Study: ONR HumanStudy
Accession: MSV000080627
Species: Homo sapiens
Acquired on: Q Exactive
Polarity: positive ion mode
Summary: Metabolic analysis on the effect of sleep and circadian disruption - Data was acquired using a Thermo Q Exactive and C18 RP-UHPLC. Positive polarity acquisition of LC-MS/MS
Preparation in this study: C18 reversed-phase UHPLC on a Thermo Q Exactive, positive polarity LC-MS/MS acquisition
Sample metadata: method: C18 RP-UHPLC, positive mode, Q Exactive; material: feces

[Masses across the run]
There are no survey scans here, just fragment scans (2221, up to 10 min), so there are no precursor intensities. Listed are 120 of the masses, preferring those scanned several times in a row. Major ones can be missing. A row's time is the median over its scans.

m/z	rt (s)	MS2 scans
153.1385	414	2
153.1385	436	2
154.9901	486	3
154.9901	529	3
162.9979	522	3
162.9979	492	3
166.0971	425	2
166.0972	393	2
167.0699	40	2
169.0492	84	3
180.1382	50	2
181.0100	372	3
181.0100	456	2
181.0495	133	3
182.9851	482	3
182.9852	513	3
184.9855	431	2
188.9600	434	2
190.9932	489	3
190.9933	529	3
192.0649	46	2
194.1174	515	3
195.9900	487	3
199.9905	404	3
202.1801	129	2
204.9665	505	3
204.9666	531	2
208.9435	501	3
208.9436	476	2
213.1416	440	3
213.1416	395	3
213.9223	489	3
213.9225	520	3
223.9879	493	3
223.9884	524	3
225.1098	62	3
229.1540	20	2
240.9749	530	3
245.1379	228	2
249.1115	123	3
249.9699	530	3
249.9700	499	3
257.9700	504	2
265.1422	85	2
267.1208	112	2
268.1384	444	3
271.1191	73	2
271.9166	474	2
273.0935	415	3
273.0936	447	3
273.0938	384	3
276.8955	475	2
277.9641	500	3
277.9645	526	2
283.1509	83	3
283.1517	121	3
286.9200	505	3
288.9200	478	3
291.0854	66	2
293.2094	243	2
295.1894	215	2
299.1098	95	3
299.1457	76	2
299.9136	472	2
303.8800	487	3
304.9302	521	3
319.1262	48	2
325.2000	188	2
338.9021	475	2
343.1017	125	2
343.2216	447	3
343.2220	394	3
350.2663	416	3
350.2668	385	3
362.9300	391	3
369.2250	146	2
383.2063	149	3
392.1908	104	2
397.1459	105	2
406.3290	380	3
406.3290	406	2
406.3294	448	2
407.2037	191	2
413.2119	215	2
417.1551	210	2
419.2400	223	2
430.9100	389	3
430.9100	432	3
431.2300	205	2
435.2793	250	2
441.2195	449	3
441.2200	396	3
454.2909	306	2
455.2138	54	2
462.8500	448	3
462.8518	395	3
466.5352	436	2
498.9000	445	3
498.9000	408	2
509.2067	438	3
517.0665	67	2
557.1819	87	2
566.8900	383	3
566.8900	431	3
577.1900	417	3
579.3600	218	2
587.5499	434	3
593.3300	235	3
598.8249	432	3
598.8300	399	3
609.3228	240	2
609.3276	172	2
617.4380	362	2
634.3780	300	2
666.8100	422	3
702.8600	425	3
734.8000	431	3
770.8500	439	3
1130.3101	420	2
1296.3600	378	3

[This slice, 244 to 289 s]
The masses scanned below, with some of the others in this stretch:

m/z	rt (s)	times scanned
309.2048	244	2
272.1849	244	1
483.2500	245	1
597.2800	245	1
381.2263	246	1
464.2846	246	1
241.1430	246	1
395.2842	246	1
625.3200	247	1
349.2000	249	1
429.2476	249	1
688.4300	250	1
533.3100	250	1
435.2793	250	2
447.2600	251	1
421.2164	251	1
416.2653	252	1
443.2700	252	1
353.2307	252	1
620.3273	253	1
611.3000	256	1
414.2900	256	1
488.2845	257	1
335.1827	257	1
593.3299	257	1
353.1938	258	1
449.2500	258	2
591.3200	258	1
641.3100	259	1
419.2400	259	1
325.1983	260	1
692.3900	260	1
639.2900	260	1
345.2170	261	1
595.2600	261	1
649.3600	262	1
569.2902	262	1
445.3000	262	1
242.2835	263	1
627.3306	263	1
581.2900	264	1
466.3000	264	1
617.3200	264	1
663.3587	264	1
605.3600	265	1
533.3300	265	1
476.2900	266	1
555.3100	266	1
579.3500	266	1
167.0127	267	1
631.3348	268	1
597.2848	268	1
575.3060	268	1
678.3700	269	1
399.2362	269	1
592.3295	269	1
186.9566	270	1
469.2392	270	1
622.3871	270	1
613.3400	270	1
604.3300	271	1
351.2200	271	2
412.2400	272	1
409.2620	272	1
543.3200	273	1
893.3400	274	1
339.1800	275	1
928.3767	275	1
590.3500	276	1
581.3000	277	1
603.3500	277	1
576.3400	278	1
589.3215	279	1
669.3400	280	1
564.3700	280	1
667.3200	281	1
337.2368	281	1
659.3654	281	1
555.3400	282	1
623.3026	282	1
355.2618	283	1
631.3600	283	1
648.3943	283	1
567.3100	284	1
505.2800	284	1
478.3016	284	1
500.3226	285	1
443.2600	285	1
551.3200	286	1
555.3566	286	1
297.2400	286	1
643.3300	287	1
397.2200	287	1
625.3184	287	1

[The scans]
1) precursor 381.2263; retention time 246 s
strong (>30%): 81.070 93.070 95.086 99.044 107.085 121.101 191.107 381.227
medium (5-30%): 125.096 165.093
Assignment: Tentative composition C21H33O6+.
Peaks: 81.070 C6H9+; 93.070 C7H9+; 95.086 C7H11+; 99.044 C5H7O2+; 107.085 C8H11+; 121.101 C9H13+; 191.107 C12H15O2+; 381.227 C21H33O6+ (precursor)

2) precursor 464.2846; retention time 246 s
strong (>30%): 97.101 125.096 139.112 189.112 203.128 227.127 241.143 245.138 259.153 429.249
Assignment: Tentative composition C22H42NO9+.
Peaks: 97.101 C7H13+; 139.112 C9H15O+; 189.112 C9H17O4+; 203.128 C10H19O4+; 227.127 C12H19O4+; 241.143 C13H21O4+; 245.138 C12H21O5+; 259.153 C13H23O5+; 429.249 C22H37O8+

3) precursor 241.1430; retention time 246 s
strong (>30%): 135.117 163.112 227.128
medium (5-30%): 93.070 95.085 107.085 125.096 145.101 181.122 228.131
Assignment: Ion C13H21O4+, likely [M+H]+ of C13H20O4; structure open.
Peaks: 93.070 C7H9+; 95.085 C7H11+; 107.085 C8H11+; 135.117 C10H15+; 145.101 C11H13+; 163.112 C11H15O+; 181.122 C11H17O2+; 227.128 C12H19O4+

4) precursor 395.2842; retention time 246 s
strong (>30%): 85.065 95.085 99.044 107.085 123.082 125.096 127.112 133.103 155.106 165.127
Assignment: Small ions: 107.085 C8H11+, 95.085 C7H11+. No formula scored well. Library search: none.

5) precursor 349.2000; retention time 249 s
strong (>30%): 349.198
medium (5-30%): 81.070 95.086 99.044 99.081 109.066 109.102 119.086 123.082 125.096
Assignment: The ion is C20H29O5+. May be an in-source fragment.
Peaks: 81.070 C6H9+; 95.086 C7H11+; 99.044 C5H7O2+; 99.081 C6H11O+; 109.102 C8H13+; 119.086 C9H11+; 349.198 C20H29O5+ (precursor)

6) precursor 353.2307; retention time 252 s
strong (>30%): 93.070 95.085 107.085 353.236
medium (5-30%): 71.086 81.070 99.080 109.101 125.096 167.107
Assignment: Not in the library, but it fragments like Sterebin A (CC(=O)C=CC1C(C)(O)C(O)C(O)C2C(C)(C)CCCC21C) offset by +42.0106 = +C2H2O. Formula C20H32O5, [M+H]+. The scaffold is a hypothesis.
Peaks: 71.086 C5H11+; 81.070 C6H9+; 93.070 C7H9+; 95.085 C7H11+; 99.080 C6H11O+; 107.085 C8H11+; 109.101 C8H13+; 167.107 C10H15O2+; 353.236 C20H33O5+ (precursor)

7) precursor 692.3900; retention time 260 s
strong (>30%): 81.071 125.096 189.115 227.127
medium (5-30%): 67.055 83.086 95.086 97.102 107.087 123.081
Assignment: Tentative composition C33H58NO14+.
Peaks: 67.055 C5H7+; 81.071 C6H9+; 83.086 C6H11+; 95.086 C7H11+; 97.102 C7H13+; 107.087 C8H11+; 189.115 C12H15NO+•; 227.127 C12H19O4+

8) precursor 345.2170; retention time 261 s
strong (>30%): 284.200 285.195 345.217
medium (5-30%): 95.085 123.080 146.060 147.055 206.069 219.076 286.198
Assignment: Ion C20H29N2O3+, likely [M+H]+ of C20H28N2O3; structure open.
Peaks: 95.085 C7H11+; 146.060 C9H8NO+; 147.055 C8H7N2O+; 206.069 C10H10N2O3+•; 219.076 C11H11N2O3+; 284.200 C19H26NO+; 285.195 C18H25N2O+; 345.217 C20H29N2O3+ (precursor)

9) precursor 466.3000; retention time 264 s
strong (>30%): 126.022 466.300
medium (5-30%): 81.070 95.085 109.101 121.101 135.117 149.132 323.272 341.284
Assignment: C26H45NO5S, seen as [M+H-H2O]+. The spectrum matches Taurolithocholic acid, C1CC(C(C)CCC(=O)NCCS(=O)(=O)O)C2(C)CCC3C(CCC4CC(O)CCC43C)C12 (MSI level 2). A positional isomer or stereoisomer could give the same spectrum.
Peaks: 81.070 C6H9+; 95.085 C7H11+; 109.101 C8H13+; 121.101 C9H13+; 126.022 C2H8NO3S+; 135.117 C10H15+; 149.132 C11H17+; 323.272 C24H35+; 341.284 C24H37O+; 466.300 C26H44NO4S+ (precursor)

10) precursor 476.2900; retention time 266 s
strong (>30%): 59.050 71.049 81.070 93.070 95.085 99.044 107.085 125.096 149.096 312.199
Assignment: Small ions: 107.085 C8H11+, 95.085 C7H11+, 93.070 C7H9+, 81.070 C6H9+, 59.050 C3H7O+. No formula scored well. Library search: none.

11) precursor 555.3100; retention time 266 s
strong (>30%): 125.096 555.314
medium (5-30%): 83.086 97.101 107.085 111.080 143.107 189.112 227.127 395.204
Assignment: Tentative composition C27H48NaO10+.
Peaks: 83.086 C6H11+; 97.101 C7H13+; 107.085 C8H11+; 111.080 C7H11O+; 143.107 C8H15O2+; 189.112 C9H17O4+; 227.127 C12H19O4+; 395.204 C19H32NaO7+; 555.314 C27H48NaO10+ (precursor)

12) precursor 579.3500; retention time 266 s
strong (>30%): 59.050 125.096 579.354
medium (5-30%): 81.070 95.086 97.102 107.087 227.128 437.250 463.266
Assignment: Tentative composition C32H51O9+. A better scan would help confirm this.
Peaks: 59.050 C3H7O+; 81.070 C6H9+; 95.086 C7H11+; 97.102 C7H13+; 107.087 C8H11+; 227.128 C12H19O4+; 437.250 C24H37O7+; 463.266 C26H39O7+; 579.354 C32H51O9+ (precursor)

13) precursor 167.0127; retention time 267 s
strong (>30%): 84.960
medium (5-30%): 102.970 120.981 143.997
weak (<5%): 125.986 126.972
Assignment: Reads as inorganic or metal-containing ion.

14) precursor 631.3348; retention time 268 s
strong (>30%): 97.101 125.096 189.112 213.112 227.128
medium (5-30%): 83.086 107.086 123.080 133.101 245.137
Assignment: Small ions: 133.101 C10H13+, 107.086 C8H11+, 97.101 C7H13+, 83.086 C6H11+. Candidate ion formulas, none certain: C31H51O13+ 0.14. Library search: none.

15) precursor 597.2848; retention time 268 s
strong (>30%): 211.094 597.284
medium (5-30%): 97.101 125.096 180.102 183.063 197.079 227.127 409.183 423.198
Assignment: Tentative composition C28H46NaO12+.
Peaks: 97.101 C7H13+; 183.063 C7H12NaO4+; 197.079 C8H14NaO4+; 211.094 C9H16NaO4+; 227.127 C12H19O4+; 423.198 C20H32NaO8+; 597.284 C28H46NaO12+ (precursor)

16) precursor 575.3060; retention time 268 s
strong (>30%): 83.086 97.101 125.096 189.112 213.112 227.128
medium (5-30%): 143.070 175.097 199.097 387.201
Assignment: Tentative composition C28H47O12+.
Peaks: 83.086 C6H11+; 97.101 C7H13+; 143.070 C7H11O3+; 175.097 C8H15O4+; 189.112 C9H17O4+; 199.097 C10H15O4+; 213.112 C11H17O4+; 227.128 C12H19O4+; 387.201 C19H31O8+

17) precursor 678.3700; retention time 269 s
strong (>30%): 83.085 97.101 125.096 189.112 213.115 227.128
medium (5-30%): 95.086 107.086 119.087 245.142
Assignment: Small ions: 107.086 C8H11+, 97.101 C7H13+, 95.086 C7H11+, 83.085 C6H11+. No formula scored well. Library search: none.

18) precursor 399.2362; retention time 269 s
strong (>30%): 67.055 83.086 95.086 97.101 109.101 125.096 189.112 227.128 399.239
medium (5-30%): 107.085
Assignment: Ion C21H35O7+, likely [M+H]+ of C21H34O7; structure open.
Peaks: 67.055 C5H7+; 83.086 C6H11+; 95.086 C7H11+; 97.101 C7H13+; 107.085 C8H11+; 109.101 C8H13+; 189.112 C9H17O4+; 227.128 C12H19O4+; 399.239 C21H35O7+ (precursor)

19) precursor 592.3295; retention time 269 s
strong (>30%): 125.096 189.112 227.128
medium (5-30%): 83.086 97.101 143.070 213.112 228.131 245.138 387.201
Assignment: Tentative composition C28H50NO12+.
Peaks: 83.086 C6H11+; 97.101 C7H13+; 143.070 C7H11O3+; 189.112 C9H17O4+; 213.112 C11H17O4+; 227.128 C12H19O4+; 245.138 C12H21O5+; 387.201 C19H31O8+

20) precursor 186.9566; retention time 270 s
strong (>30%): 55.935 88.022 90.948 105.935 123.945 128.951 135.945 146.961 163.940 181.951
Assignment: Reads as inorganic or metal-containing ion.

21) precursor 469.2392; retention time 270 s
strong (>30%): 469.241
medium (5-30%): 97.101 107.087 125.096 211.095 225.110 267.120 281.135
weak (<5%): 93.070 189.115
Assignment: Tentative composition C22H38NaO9+.
Peaks: 93.070 C7H9+; 97.101 C7H13+; 107.087 C8H11+; 211.095 C9H16NaO4+; 225.110 C10H18NaO4+; 267.120 C12H20NaO5+; 281.135 C13H22NaO5+; 469.241 C22H38NaO9+ (precursor)

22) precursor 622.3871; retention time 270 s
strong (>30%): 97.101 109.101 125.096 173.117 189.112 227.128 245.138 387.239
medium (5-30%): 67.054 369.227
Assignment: Small ions: 109.101 C8H13+, 97.101 C7H13+, 67.054 C5H7+. Candidate ion formulas, none certain: C34H57NO7P+ 0.33. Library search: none.

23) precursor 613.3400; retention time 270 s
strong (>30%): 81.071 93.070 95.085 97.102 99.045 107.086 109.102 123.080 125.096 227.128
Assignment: Small ions: 109.102 C8H13+, 107.086 C8H11+, 99.045 C5H7O2+, 97.102 C7H13+, 95.085 C7H11+, 93.070 C7H9+, 81.071 C6H9+. No formula scored well. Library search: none.

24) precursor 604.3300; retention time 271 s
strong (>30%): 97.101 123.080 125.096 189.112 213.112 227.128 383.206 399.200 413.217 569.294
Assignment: Tentative composition C29H50NO12+. This ion alone may not settle the call.
Peaks: 97.101 C7H13+; 189.112 C9H17O4+; 213.112 C11H17O4+; 227.128 C12H19O4+; 383.206 C20H31O7+; 399.200 C20H31O8+; 413.217 C21H33O8+; 569.294 C29H45O11+

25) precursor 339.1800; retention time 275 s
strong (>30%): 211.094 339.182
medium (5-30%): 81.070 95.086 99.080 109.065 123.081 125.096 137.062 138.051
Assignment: Small ions: 95.086 C7H11+, 81.070 C6H9+. No formula scored well. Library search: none.

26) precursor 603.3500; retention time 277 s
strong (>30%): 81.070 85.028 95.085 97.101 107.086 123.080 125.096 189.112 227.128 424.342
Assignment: Small ions: 107.086 C8H11+, 97.101 C7H13+, 95.085 C7H11+, 85.028 C4H5O2+, 81.070 C6H9+. No formula scored well. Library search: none.

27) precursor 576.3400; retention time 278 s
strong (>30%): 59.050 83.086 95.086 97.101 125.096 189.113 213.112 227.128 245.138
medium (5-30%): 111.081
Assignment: Tentative composition C28H50NO11+.
Peaks: 59.050 C3H7O+; 83.086 C6H11+; 95.086 C7H11+; 97.101 C7H13+; 111.081 C7H11O+; 189.113 C9H17O4+; 213.112 C11H17O4+; 227.128 C12H19O4+; 245.138 C12H21O5+

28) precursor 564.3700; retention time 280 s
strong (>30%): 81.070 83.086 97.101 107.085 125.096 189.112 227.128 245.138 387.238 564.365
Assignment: Small ions: 107.085 C8H11+, 97.101 C7H13+, 83.086 C6H11+, 81.070 C6H9+. No formula scored well. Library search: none.

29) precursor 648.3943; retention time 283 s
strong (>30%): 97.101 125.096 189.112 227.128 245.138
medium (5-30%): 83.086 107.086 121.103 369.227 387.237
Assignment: Ion C32H58NO12+, likely [M+NH4]+ of C32H54O12; structure open.
Peaks: 83.086 C6H11+; 97.101 C7H13+; 107.086 C8H11+; 189.112 C9H17O4+; 227.128 C12H19O4+; 245.138 C12H21O5+; 369.227 C20H33O6+; 387.237 C20H35O7+

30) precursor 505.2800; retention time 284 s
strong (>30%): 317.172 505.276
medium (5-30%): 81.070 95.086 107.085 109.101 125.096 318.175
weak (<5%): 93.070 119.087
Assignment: Ion C26H42NaO8+, likely [M+Na]+ of C26H42O8; structure open.
Peaks: 81.070 C6H9+; 93.070 C7H9+; 95.086 C7H11+; 107.085 C8H11+; 109.101 C8H13+; 317.172 C17H26NaO4+; 505.276 C26H42NaO8+ (precursor)

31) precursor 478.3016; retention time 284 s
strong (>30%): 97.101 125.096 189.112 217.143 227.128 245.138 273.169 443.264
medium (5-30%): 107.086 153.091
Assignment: Ion C23H44NO9+, likely [M+NH4]+ of C23H40O9; structure open.
Candidates for C23H40O9 [M+NH4]+, with the chance of each: CCOC(=O)CCCCCCCC(=O)OCC(O)COC(=O)CCCCCCCC(=O)O (in silico), p=8%; CCOC(=O)CCCCCCCC(=O)OCC(CO)OC(=O)CCCCCCCC(=O)O (in silico), p=6%; CCOC(=O)CCCCCCCC(=O)OC(CO)COC(=O)CCCCCCCC(=O)O (in silico), p=3%; other, p=83%
Peaks: 97.101 C7H13+; 107.086 C8H11+; 153.091 C9H13O2+; 189.112 C9H17O4+; 217.143 C11H21O4+; 227.128 C12H19O4+; 245.138 C12H21O5+; 273.169 C14H25O5+; 443.264 C23H39O8+

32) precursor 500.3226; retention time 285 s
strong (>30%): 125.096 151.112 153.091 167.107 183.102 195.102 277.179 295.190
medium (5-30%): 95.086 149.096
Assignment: Elutes with scan 30, and the two masses fit one molecule, C26H42O8, as [M+Na]+ there and [M+NH4]+ here. The ion is then C26H46NO8+.
Peaks: 95.086 C7H11+; 149.096 C10H13O+; 151.112 C10H15O+; 153.091 C9H13O2+; 167.107 C10H15O2+; 183.102 C10H15O3+; 195.102 C11H15O3+; 277.179 C17H25O3+; 295.190 C17H27O4+

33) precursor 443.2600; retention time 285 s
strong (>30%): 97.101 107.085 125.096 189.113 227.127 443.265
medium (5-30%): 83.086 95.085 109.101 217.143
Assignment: The ion is C23H39O8+.
Peaks: 83.086 C6H11+; 95.085 C7H11+; 97.101 C7H13+; 107.085 C8H11+; 109.101 C8H13+; 189.113 C9H17O4+; 217.143 C11H21O4+; 227.127 C12H19O4+; 443.265 C23H39O8+ (precursor)

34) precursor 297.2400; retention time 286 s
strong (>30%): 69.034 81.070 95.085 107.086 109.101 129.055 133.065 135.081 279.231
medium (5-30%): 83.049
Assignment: The ion is C18H33O3+.
Peaks: 69.034 C4H5O+; 81.070 C6H9+; 83.049 C5H7O+; 95.085 C7H11+; 107.086 C8H11+; 109.101 C8H13+; 129.055 C6H9O3+; 133.065 C9H9O+; 135.081 C9H11O+; 279.231 C18H31O2+

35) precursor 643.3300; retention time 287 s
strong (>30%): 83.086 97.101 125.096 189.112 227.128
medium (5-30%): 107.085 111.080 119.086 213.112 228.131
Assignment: Tentative composition C30H52NaO13+. This ion alone may not settle the call.
Peaks: 83.086 C6H11+; 97.101 C7H13+; 107.085 C8H11+; 111.080 C7H11O+; 119.086 C9H11+; 189.112 C9H17O4+; 213.112 C11H17O4+; 227.128 C12H19O4+

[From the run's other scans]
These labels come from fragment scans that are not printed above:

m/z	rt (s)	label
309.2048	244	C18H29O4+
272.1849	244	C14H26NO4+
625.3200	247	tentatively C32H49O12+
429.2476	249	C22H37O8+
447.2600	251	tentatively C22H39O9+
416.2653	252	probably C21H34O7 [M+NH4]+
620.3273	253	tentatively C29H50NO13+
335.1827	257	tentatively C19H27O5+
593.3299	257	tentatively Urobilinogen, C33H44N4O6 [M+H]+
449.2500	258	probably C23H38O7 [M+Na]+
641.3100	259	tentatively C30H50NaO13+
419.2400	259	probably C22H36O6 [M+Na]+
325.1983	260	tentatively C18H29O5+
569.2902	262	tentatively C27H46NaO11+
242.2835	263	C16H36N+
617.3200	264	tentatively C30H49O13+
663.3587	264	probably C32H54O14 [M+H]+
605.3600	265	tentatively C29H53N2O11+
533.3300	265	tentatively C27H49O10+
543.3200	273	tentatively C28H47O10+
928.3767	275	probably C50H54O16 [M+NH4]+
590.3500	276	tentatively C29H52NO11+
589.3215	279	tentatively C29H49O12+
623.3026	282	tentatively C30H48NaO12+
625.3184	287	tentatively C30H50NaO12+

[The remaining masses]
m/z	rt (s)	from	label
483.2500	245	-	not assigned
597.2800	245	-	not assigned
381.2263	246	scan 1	tentatively C21H33O6+
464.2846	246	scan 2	tentatively C22H42NO9+
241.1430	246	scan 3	probably C13H20O4 [M+H]+
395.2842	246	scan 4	not assigned
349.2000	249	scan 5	probably C20H29O5+
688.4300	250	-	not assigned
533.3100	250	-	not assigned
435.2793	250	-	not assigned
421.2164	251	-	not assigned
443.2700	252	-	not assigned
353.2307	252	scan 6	probably C20H32O5 [M+H]+
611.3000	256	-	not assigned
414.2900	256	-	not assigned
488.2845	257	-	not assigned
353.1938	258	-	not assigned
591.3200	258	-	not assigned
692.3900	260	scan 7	tentatively C33H58NO14+
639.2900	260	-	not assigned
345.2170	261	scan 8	probably C20H28N2O3 [M+H]+
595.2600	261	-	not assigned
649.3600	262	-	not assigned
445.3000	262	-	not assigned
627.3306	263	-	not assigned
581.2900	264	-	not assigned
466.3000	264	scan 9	putatively Taurolithocholic acid, C26H45NO5S [M+H-H2O]+
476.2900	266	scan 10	not assigned
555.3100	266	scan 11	tentatively C27H48NaO10+
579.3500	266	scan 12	tentatively C32H51O9+
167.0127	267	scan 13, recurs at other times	probably an inorganic or metal-containing ion (perhaps background, or a peak's tail)
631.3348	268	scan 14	not assigned
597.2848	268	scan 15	tentatively C28H46NaO12+
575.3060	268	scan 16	tentatively C28H47O12+
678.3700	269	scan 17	not assigned
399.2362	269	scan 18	probably C21H34O7 [M+H]+
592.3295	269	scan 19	tentatively C28H50NO12+
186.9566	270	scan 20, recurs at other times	probably an inorganic or metal-containing ion (perhaps background, or a peak's tail)
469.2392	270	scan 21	tentatively C22H38NaO9+
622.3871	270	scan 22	not assigned
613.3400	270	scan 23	not assigned
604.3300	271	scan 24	tentatively C29H50NO12+
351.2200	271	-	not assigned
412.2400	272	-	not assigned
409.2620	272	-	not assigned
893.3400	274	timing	probably [M+H-H2O]+ of the molecule that gives 928.3767 (C50H54O16)
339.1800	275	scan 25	not assigned
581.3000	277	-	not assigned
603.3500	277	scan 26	not assigned
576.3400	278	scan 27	tentatively C28H50NO11+
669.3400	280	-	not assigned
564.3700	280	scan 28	not assigned
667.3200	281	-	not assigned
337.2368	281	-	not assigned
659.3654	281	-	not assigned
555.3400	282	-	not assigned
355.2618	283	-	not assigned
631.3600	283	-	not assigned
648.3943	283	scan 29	probably C32H54O12 [M+NH4]+
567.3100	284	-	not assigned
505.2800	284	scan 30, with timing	probably [M+Na]+ of the molecule that gives 500.3226 (C26H42O8)
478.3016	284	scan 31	probably C23H40O9 [M+NH4]+
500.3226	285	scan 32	probably C26H42O8 [M+NH4]+
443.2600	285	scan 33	C23H39O8+
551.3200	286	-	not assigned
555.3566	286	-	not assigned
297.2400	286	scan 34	C18H33O3+
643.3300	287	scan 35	tentatively C30H52NaO13+
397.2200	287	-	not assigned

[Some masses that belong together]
- At 275 s, 2 masses probably come from one molecule, C50H54O16: 928.3767 [M+NH4]+ and 893.3400 [M+H-H2O]+.
- At 285 s, 2 masses probably come from one molecule, C26H42O8: 500.3226 [M+NH4]+ and 505.2800 [M+Na]+.